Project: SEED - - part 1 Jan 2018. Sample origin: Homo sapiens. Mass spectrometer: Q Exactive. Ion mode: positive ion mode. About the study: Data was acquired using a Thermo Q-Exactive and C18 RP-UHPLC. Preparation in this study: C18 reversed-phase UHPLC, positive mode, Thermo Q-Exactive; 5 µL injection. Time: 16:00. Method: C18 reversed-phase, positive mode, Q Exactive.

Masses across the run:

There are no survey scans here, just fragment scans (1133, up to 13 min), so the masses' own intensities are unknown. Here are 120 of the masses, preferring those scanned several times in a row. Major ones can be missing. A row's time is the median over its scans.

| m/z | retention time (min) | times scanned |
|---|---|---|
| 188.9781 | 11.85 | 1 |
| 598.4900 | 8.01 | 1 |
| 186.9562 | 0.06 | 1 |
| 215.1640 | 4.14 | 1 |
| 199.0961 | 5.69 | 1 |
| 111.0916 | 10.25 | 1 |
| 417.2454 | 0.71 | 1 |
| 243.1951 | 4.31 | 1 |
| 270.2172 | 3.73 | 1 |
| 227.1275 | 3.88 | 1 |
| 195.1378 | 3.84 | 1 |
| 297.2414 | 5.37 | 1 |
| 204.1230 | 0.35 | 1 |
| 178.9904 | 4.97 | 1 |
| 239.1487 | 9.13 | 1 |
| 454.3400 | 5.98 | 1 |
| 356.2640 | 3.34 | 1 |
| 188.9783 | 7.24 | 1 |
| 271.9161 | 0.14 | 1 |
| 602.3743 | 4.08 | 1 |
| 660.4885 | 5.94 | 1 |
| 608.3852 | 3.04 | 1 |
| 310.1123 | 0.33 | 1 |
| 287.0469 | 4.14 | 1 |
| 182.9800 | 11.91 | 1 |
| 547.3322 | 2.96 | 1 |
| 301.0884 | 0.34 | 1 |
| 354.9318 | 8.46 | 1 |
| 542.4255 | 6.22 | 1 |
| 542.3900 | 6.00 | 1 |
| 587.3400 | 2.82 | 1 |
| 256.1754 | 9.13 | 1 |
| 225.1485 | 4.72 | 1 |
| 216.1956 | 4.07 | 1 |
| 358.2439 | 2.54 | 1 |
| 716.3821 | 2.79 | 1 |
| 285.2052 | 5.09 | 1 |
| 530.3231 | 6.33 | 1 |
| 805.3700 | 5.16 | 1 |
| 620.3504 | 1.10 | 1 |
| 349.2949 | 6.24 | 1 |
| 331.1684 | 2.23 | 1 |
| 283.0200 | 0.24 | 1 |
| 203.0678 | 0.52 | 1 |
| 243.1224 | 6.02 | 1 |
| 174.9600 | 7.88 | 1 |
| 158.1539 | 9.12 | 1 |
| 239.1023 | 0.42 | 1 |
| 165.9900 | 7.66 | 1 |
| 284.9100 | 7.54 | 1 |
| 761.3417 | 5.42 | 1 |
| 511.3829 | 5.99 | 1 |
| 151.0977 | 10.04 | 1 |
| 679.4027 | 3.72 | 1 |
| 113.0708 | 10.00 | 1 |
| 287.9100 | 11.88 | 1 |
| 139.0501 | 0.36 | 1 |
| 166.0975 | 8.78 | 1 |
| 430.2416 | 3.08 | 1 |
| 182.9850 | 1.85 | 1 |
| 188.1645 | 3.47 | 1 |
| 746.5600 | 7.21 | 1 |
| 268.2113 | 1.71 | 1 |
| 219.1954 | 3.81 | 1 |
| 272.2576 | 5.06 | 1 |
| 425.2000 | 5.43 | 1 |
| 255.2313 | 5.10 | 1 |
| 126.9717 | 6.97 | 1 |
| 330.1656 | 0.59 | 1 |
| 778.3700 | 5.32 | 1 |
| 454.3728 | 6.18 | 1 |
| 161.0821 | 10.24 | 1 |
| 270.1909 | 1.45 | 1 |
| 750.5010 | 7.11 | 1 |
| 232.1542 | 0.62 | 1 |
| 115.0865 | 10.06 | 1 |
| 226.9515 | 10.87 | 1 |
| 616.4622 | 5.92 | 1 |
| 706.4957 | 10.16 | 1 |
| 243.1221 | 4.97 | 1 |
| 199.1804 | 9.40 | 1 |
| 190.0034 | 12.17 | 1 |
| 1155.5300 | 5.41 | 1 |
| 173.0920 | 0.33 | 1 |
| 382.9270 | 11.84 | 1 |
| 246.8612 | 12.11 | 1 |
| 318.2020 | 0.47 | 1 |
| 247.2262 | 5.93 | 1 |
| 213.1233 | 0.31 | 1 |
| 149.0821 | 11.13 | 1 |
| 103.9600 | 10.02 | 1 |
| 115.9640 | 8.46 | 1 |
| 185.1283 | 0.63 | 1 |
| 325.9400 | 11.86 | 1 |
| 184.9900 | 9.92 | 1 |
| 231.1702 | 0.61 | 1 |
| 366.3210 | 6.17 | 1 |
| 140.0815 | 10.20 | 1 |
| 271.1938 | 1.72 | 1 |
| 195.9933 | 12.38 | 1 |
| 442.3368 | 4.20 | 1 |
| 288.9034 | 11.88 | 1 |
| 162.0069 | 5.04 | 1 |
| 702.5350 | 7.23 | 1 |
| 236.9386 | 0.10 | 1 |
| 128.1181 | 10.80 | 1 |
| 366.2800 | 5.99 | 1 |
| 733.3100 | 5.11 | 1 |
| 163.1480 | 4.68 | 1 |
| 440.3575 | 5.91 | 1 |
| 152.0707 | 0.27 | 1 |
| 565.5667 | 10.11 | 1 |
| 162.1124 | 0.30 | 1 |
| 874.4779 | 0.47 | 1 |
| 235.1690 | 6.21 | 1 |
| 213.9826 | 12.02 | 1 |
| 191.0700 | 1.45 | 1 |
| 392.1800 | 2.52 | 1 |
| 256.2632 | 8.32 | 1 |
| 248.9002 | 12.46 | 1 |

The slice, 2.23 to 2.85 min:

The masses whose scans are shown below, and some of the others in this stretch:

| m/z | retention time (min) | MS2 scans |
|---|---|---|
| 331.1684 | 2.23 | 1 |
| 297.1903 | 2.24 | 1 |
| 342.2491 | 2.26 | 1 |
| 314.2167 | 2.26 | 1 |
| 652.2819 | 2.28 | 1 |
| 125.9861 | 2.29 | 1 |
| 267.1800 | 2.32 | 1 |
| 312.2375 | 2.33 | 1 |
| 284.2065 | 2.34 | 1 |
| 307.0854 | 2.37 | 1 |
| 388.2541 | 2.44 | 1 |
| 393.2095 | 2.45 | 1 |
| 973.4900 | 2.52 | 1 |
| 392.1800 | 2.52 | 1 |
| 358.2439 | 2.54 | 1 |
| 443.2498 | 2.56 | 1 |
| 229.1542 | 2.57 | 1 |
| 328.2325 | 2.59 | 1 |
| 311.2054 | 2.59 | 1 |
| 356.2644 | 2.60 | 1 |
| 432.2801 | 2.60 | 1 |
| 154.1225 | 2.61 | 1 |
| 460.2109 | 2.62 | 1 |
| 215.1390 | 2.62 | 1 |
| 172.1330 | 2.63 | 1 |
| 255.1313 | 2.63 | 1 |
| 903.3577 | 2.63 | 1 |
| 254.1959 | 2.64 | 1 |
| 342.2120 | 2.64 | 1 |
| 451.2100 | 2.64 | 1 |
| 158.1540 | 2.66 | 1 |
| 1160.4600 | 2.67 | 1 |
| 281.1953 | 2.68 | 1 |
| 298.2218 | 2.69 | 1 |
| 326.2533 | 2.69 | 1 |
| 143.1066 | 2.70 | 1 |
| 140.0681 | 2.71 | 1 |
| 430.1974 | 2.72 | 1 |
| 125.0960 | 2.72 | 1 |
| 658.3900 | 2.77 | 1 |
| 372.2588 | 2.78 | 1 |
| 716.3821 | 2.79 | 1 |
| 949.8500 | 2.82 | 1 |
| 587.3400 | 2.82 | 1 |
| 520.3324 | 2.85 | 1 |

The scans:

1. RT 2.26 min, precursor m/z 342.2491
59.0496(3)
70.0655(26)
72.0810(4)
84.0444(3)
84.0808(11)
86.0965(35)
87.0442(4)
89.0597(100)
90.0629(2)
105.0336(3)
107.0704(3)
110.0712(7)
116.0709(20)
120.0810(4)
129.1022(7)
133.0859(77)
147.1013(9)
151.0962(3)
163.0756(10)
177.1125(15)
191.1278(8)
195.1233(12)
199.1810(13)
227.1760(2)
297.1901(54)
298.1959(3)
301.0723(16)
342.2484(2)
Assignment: Tentative composition C15H36NO7+. A better scan would help confirm this. (p = 0.75).
Annotated peaks: 342.2484: C15H36NO7+ precursor; 297.1901: C13H29O7+; 195.1233: C8H19O5+; 177.1125: C8H17O4+; 163.0756: C10H11O2+; 147.1013: C7H15O3+; 133.0859: C6H13O3+; 89.0597: C4H9O2+

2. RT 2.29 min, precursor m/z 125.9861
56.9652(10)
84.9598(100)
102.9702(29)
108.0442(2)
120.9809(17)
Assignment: Probably not a sample metabolite as such: calcium adduct ion, CaC3H4NO2+. (p = 0.65)

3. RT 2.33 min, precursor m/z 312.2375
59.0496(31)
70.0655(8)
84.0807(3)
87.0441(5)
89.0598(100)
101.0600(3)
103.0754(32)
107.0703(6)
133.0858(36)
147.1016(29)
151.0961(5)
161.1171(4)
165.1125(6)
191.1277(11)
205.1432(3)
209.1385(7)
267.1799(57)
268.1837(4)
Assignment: Tentative composition C14H34NO6+. This spectrum alone may not be enough to confirm it. (p = 0.69).
Annotated peaks: 267.1799: C12H27O6+; 209.1385: C9H21O5+; 165.1125: C7H17O4+; 161.1171: C8H17O3+; 151.0961: C6H15O4+; 147.1016: C7H15O3+; 133.0858: C6H13O3+; 107.0703: C4H11O3+; 103.0754: C5H11O2+; 89.0598: C4H9O2+; 87.0441: C4H7O2+; 59.0496: C3H7O+

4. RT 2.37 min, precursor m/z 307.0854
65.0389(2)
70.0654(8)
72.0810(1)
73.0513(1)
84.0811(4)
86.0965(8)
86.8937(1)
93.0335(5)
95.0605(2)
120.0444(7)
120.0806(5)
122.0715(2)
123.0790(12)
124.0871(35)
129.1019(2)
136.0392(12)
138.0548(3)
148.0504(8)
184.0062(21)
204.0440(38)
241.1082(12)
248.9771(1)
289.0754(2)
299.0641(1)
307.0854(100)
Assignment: [M+H]+ of C13H14N4O3S, probably Cc1cc(C)nc(NS(=O)(=O)c2ccc(NC=O)cc2)n1. (p = 0.72). Class: Benzene and substituted derivatives.
Annotated peaks: 307.0854: C13H15N4O3S+ precursor; 289.0754: C13H13N4O2S+; 241.1082: C13H13N4O+; 204.0440: C6H10N3O3S+; 184.0062: C7H6NO3S+ (piece *S(=O)(=O)c1ccc(NC=O)cc1); 148.0504: C7H6N3O+; 138.0548: C7H8NO2+; 136.0392: C7H6NO2+; 124.0871: C6H10N3+ (piece *Nc1nc(C)cc(C)n1); 123.0790: C6H9N3+•; 122.0715: C6H8N3+ (piece *Nc1nc(C)cc(C)n1); 120.0806: C8H10N+; 120.0444: C7H6NO+ (piece *c1ccc(NC=O)cc1); 95.0605: C5H7N2+; 93.0335: C6H5O+; 84.0811: C5H10N+; 70.0654: C4H8N+; 65.0389: C5H5+
Candidates for C13H14N4O3S [M+H]+, with the chance of each: Cc1cc(C)nc(NS(=O)(=O)c2ccc(NC=O)cc2)n1 (0.72); none of these (0.28)

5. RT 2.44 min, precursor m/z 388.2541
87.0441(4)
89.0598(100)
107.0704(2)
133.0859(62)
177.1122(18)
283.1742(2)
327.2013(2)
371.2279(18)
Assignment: Best structure, with high confidence: Octaethylene glycol, OCCOCCOCCOCCOCCOCCOCCOCCO (C16H34O9, [M+NH4]+). (p = 0.90).
Annotated peaks: 371.2279: C16H35O9+; 177.1122: C8H17O4+ (piece *CCOCCOCCOCCO); 133.0859: C6H13O3+ (piece *CCOCCOCCO); 89.0598: C4H9O2+ (piece *CCOCCO)
Candidates for C16H34O9 [M+NH4]+, with the chance of each: Octaethylene glycol, OCCOCCOCCOCCOCCOCCOCCOCCO (0.90); none of these (0.10)

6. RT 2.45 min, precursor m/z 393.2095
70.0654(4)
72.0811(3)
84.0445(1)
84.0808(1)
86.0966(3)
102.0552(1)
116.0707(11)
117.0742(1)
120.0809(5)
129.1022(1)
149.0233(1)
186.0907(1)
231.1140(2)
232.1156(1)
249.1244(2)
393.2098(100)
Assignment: Appears at about the same time as scan 5, and together they fit one molecule, C16H34O9, as [M+NH4]+ there and [M+Na]+ here. From this scan alone: Low-mass fragments fit 129.1022 C6H13N2O+, 120.0809 C8H10N+, 116.0707 C5H10NO2+, 102.0552 C4H8NO2+, 86.0966 C5H12N+, 84.0808 C5H10N+, 84.0445 C4H6NO+, 72.0811 C4H10N+, 70.0654 C4H8N+. Tentative formulas, best first: C14H29N6O7+ 0.22.

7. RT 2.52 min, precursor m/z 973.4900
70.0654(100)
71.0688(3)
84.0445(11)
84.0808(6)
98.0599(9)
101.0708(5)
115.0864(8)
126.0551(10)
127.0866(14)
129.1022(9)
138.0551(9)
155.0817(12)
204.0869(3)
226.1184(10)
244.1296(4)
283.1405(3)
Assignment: Low-mass fragments fit 155.0817 C7H11N2O2+, 138.0551 C7H8NO2+, 129.1022 C6H13N2O+, 127.0866 C6H11N2O+, 126.0551 C6H8NO2+, 115.0864 C5H11N2O+, 101.0708 C4H9N2O+, 98.0599 C5H8NO+, 84.0808 C5H10N+, 84.0445 C4H6NO+, 70.0654 C4H8N+.

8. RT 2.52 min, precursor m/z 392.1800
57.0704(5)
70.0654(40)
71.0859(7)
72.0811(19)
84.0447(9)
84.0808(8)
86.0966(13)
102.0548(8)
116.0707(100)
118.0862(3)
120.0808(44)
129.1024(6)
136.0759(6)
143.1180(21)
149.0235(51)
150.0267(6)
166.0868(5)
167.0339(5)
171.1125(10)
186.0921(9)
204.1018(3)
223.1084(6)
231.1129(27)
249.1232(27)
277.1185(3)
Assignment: [M+H]+ of C19H25N3O6; probably Glu-Phe-Pro, NC(CCC(=O)O)C(=O)NC(Cc1ccccc1)C(=O)N1CCCC1C(=O)O or a near isomer. (p = 0.70).
Annotated peaks: 249.1232: C13H17N2O3+; 231.1129: C13H15N2O2+; 223.1084: C11H15N2O3+; 186.0921: C12H12NO+; 171.1125: C8H15N2O2+; 167.0339: C8H7O4+; 166.0868: C9H12NO2+; 149.0235: C8H5O3+; 143.1180: C7H15N2O+; 136.0759: C8H10NO+; 129.1024: C6H13N2O+; 120.0808: C8H10N+; 116.0707: C5H10NO2+; 102.0548: C4H8NO2+; 86.0966: C5H12N+; 84.0808: C5H10N+; 84.0447: C4H6NO+; 72.0811: C4H10N+; 71.0859: C5H11+; 70.0654: C4H8N+; 57.0704: C4H9+

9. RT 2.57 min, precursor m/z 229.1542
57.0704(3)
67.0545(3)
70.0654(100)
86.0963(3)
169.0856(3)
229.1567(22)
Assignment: Tentatively Pro-ile, CCC(C)C(NC(=O)C1CCCN1)C(=O)O or a related isomer (C11H20N2O3, [M+H]+). (p = 0.51).
Annotated peaks: 229.1567: C11H21N2O3+ precursor; 70.0654: C4H8N+

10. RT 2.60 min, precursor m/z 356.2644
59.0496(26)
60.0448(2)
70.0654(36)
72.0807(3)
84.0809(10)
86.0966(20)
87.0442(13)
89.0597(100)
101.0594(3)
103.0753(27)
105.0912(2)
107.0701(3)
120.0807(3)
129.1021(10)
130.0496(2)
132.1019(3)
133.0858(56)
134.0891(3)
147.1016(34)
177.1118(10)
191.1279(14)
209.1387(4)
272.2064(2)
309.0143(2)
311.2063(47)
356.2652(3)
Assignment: Tentative composition C16H38NO7+. (p = 0.70). Class: Organooxygen compounds.
Annotated peaks: 356.2652: C16H38NO7+ precursor; 311.2063: C14H31O7+; 209.1387: C9H21O5+; 191.1279: C9H19O4+; 177.1118: C8H17O4+; 147.1016: C7H15O3+; 133.0858: C6H13O3+; 103.0753: C5H11O2+; 89.0597: C4H9O2+; 87.0442: C4H7O2+; 59.0496: C3H7O+

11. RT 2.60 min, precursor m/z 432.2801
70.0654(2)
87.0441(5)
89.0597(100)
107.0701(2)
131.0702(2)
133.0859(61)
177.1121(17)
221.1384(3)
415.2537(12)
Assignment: [M+NH4]+ of C18H38O10, probably Nonaethylene glycol, OCCOCCOCCOCCOCCOCCOCCOCCOCCO. (p = 0.88).
Annotated peaks: 415.2537: C18H39O10+; 177.1121: C8H17O4+ (piece *CCOCCOCCOCCO); 133.0859: C6H13O3+ (piece *CCOCCOCCO); 89.0597: C4H9O2+ (piece *CCOCCO); 87.0441: C4H7O2+
Candidates for C18H38O10 [M+NH4]+, with the chance of each: Nonaethylene glycol, OCCOCCOCCOCCOCCOCCOCCOCCOCCO (0.88); none of these (0.12)

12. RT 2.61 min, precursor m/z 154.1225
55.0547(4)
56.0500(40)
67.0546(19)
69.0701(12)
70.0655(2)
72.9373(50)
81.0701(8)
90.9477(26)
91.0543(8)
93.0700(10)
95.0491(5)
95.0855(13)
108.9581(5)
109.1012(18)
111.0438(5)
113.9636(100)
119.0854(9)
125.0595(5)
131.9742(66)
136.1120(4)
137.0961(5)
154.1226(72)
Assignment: The ion is C9H16NO+. Some main peaks are unassigned, so the spectrum may be mixed.

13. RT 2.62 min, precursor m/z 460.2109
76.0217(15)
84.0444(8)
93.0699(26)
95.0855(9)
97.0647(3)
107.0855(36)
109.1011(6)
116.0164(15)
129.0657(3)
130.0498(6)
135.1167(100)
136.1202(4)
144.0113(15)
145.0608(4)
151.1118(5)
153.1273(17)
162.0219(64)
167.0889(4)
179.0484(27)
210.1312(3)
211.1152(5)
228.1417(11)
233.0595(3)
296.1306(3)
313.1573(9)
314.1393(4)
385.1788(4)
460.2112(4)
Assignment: Ion C20H34N3O7S+, likely [M+H]+ of C20H33N3O7S; structure open. (p = 0.74). Class: Carboxylic acids and derivatives.
Annotated peaks: 460.2112: C20H34N3O7S+ precursor; 313.1573: C15H25N2O3S+; 228.1417: C12H22NOS+; 211.1152: C12H19OS+; 162.0219: C5H8NO3S+; 153.1273: C10H17O+; 151.1118: C10H15O+; 144.0113: C5H6NO2S+; 135.1167: C10H15+; 130.0498: C5H8NO3+; 116.0164: C4H6NOS+; 109.1011: C8H13+; 107.0855: C8H11+; 95.0855: C7H11+; 93.0699: C7H9+; 84.0444: C4H6NO+; 76.0217: C2H6NS+

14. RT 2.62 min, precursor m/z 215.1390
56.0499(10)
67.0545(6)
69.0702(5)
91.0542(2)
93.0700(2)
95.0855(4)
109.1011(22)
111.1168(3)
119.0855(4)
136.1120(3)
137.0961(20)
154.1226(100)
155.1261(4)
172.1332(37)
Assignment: [M+H]+ of C10H18N2O3, probably Dethiobiotin, CC1NC(=O)NC1CCCCCC(=O)O. (p = 0.78).
Annotated peaks: 172.1332: C9H18NO2+; 154.1226: C9H16NO+; 137.0961: C9H13O+; 109.1011: C8H13+; 95.0855: C7H11+; 69.0702: C5H9+; 67.0545: C5H7+; 56.0499: C3H6N+
Candidates for C10H18N2O3 [M+H]+, with the chance of each: Dethiobiotin, CC1NC(=O)NC1CCCCCC(=O)O (0.78); none of these (0.22)

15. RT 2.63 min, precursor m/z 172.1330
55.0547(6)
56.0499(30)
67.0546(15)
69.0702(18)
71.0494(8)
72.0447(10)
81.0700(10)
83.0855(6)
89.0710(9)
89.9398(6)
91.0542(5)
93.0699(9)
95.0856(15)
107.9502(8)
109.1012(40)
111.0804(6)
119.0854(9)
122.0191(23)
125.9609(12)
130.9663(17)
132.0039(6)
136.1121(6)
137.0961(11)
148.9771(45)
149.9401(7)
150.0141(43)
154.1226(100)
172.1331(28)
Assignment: Ion C9H18NO2+, likely [M+H]+ of C9H17NO2; structure open. (p = 0.79).
Annotated peaks: 172.1331: C9H18NO2+ precursor; 154.1226: C9H16NO+; 137.0961: C9H13O+; 136.1121: C9H14N+; 119.0854: C9H11+; 111.0804: C7H11O+; 109.1012: C8H13+; 95.0856: C7H11+; 93.0699: C7H9+; 91.0542: C7H7+; 83.0855: C6H11+; 81.0700: C6H9+; 72.0447: C3H6NO+; 71.0494: C4H7O+; 69.0702: C5H9+; 67.0546: C5H7+; 56.0499: C3H6N+; 55.0547: C4H7+
Candidates for C9H17NO2 [M+H]+, with the chance of each: gabapentin, NCC1(CC(=O)O)CCCCC1 (0.34); none of these (0.66)

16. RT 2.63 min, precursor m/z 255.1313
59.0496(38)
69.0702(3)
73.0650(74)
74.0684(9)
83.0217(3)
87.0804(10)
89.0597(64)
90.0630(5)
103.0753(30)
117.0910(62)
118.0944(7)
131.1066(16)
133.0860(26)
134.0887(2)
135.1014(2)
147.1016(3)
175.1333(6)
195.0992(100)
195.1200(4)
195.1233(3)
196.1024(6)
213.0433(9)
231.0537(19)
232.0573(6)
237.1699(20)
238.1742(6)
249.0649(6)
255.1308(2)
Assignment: Tentative composition C10H20N2NaO4+. (p = 0.58).
Annotated peaks: 255.1308: C10H20N2NaO4+ precursor; 195.0992: C9H16NaO3+; 175.1333: C9H19O3+; 133.0860: C6H13O3+; 131.1066: C7H15O2+; 117.0910: C6H13O2+; 103.0753: C5H11O2+; 89.0597: C4H9O2+; 87.0804: C5H11O+; 73.0650: C4H9O+; 59.0496: C3H7O+

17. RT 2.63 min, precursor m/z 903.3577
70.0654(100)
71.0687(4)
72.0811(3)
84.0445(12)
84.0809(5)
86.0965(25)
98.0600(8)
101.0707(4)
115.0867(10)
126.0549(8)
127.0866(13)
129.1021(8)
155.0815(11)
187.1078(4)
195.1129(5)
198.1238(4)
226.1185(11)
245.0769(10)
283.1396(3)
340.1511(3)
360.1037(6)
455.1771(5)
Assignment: Low-mass fragments fit 155.0815 C7H11N2O2+, 129.1021 C6H13N2O+, 127.0866 C6H11N2O+, 126.0549 C6H8NO2+, 115.0867 C5H11N2O+, 98.0600 C5H8NO+, 86.0965 C5H12N+, 84.0809 C5H10N+, 84.0445 C4H6NO+, 70.0654 C4H8N+.

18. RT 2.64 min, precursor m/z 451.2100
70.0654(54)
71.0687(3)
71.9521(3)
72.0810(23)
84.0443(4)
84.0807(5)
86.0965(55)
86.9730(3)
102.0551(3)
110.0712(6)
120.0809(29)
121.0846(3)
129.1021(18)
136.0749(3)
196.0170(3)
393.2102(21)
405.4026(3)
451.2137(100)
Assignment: Low-mass fragments fit 129.1021 C6H13N2O+, 120.0809 C8H10N+, 110.0712 C5H8N3+, 102.0551 C4H8NO2+, 86.0965 C5H12N+, 84.0807 C5H10N+, 84.0443 C4H6NO+, 72.0810 C4H10N+, 70.0654 C4H8N+.

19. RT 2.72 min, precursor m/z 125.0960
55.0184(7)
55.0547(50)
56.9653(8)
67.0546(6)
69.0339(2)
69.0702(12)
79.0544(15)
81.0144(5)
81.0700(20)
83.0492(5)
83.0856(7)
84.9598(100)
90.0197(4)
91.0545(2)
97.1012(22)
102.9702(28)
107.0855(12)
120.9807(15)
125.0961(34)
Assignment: Ion C8H13O+, likely [M+H]+ of C8H12O; structure open.

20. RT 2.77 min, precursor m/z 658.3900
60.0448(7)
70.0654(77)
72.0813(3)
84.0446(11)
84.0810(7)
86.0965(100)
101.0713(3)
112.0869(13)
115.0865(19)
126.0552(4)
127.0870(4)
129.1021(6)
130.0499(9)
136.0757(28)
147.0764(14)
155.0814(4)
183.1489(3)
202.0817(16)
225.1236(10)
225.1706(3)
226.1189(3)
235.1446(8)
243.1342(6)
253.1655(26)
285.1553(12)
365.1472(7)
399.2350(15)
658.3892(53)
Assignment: Low-mass fragments fit 147.0764 C5H11N2O3+, 136.0757 C8H10NO+, 130.0499 C5H8NO3+, 129.1021 C6H13N2O+, 115.0865 C5H11N2O+, 112.0869 C5H10N3+, 86.0965 C5H12N+, 84.0810 C5H10N+, 84.0446 C4H6NO+, 70.0654 C4H8N+, 60.0448 C2H6NO+.

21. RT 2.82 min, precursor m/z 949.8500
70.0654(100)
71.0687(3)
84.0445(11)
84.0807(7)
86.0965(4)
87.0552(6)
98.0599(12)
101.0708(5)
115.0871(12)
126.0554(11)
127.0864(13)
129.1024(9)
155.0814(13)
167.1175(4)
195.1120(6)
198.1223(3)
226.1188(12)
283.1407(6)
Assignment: Low-mass fragments fit 155.0814 C7H11N2O2+, 129.1024 C6H13N2O+, 127.0864 C6H11N2O+, 126.0554 C6H8NO2+, 115.0871 C5H11N2O+, 101.0708 C4H9N2O+, 98.0599 C5H8NO+, 87.0552 C3H7N2O+, 84.0807 C5H10N+, 84.0445 C4H6NO+, 70.0654 C4H8N+.

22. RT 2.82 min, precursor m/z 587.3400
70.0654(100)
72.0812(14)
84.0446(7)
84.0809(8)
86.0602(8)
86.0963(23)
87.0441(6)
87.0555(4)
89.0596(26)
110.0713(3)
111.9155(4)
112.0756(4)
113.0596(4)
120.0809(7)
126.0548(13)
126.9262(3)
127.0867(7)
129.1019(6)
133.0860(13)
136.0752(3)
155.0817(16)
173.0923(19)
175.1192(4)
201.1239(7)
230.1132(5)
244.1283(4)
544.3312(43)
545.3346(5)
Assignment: Tentative composition C26H47N6O9+. (p = 0.51).
Annotated peaks: 244.1283: C10H18N3O4+; 230.1132: C9H16N3O4+; 201.1239: C9H17N2O3+; 175.1192: C6H15N4O2+; 173.0923: C7H13N2O3+; 155.0817: C7H11N2O2+; 133.0860: C6H13O3+; 129.1019: C6H13N2O+; 127.0867: C6H11N2O+; 126.0548: C6H8NO2+; 120.0809: C8H10N+; 112.0756: C6H10NO+; 89.0596: C4H9O2+; 87.0555: C3H7N2O+; 87.0441: C4H7O2+; 86.0963: C5H12N+; 86.0602: C4H8NO+; 84.0809: C5H10N+; 84.0446: C4H6NO+; 72.0812: C4H10N+; 70.0654: C4H8N+

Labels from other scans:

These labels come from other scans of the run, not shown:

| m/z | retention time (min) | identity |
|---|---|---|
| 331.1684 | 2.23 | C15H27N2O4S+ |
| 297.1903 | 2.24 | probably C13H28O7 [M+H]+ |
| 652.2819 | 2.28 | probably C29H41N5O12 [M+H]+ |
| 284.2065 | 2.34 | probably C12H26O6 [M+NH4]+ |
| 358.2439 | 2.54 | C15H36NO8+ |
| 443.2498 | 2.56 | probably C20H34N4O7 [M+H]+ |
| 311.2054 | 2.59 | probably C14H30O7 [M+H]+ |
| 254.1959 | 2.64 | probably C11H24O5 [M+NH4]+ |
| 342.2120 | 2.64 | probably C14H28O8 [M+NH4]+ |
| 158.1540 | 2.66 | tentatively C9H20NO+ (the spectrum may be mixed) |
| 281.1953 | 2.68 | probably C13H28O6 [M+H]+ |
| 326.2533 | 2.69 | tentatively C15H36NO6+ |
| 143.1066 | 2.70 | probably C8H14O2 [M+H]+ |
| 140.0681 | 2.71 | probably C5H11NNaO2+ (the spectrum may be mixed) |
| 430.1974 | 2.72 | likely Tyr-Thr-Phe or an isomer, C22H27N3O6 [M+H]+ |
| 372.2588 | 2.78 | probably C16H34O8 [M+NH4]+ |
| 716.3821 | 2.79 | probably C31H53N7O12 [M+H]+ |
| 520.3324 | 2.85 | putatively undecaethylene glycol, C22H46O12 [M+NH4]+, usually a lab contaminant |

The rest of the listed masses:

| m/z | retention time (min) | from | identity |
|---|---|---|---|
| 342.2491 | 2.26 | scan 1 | tentatively C15H36NO7+ |
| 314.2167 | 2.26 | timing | probably [M+NH4]+ of the molecule that gives 297.1903 (C13H28O7) |
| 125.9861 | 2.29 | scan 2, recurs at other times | probably a calcium adduct ion (perhaps background, or a peak's tail) |
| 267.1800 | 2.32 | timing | probably [M+H]+ of the molecule that gives 284.2065 (C12H26O6) |
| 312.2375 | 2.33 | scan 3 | tentatively C14H34NO6+ |
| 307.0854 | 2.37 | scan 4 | likely Cc1cc(C)nc(NS(=O)(=O)c2ccc(NC=O)cc2)n1, C13H14N4O3S [M+H]+ |
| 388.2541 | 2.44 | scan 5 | Octaethylene glycol, C16H34O9 [M+NH4]+, usually a lab contaminant |
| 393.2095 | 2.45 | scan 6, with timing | probably [M+Na]+ of the molecule that gives 388.2541 (Octaethylene glycol), usually a lab contaminant |
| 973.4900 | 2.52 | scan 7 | not assigned |
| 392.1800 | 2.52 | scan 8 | likely Glu-Phe-Pro or an isomer, C19H25N3O6 [M+H]+ |
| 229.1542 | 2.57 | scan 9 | tentatively Pro-ile or an isomer, C11H20N2O3 [M+H]+ |
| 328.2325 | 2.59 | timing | probably [M+NH4]+ of the molecule that gives 311.2054 (C14H30O7) |
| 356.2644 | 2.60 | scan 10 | tentatively C16H38NO7+ |
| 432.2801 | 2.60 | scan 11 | likely Nonaethylene glycol, C18H38O10 [M+NH4]+, usually a lab contaminant |
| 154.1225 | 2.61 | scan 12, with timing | probably [M+H-H2O]+ of the molecule that gives 172.1330 (C9H17NO2) |
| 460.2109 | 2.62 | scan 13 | probably C20H33N3O7S [M+H]+ |
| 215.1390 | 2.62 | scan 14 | likely Dethiobiotin, C10H18N2O3 [M+H]+ |
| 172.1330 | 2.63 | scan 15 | probably C9H17NO2 [M+H]+ |
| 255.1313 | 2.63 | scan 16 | tentatively C10H20N2NaO4+ |
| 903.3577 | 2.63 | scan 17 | not assigned |
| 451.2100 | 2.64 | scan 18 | not assigned |
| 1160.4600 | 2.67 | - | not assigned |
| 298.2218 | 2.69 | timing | probably [M+NH4]+ of the molecule that gives 281.1953 (C13H28O6) |
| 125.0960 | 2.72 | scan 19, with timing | probably [M+H-H2O]+ of the molecule that gives 143.1066 (C8H14O2) |
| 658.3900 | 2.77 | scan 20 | not assigned |
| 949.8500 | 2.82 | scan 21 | not assigned |
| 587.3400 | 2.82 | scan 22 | tentatively C26H47N6O9+ |

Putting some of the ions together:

- At 2.24 min, 2 masses probably come from one molecule, C13H28O7: 297.1903 [M+H]+ and 314.2167 [M+NH4]+.
- At 2.34 min, 2 masses probably come from one molecule, C12H26O6: 284.2065 [M+NH4]+ and 267.1800 [M+H]+.
- At 2.44 min, 2 masses probably come from one molecule, Octaethylene glycol (C16H34O9), usually a lab contaminant: 388.2541 [M+NH4]+ and 393.2095 [M+Na]+.
- At 2.59 min, 2 masses probably come from one molecule, C14H30O7: 311.2054 [M+H]+ and 328.2325 [M+NH4]+.
- At 2.63 min, 2 masses probably come from one molecule, C9H17NO2: 172.1330 [M+H]+ and 154.1225 [M+H-H2O]+.
- At 2.68 min, 2 masses probably come from one molecule, C13H28O6: 281.1953 [M+H]+ and 298.2218 [M+NH4]+.
- At 2.70 min, 2 masses probably come from one molecule, C8H14O2: 143.1066 [M+H]+ and 125.0960 [M+H-H2O]+.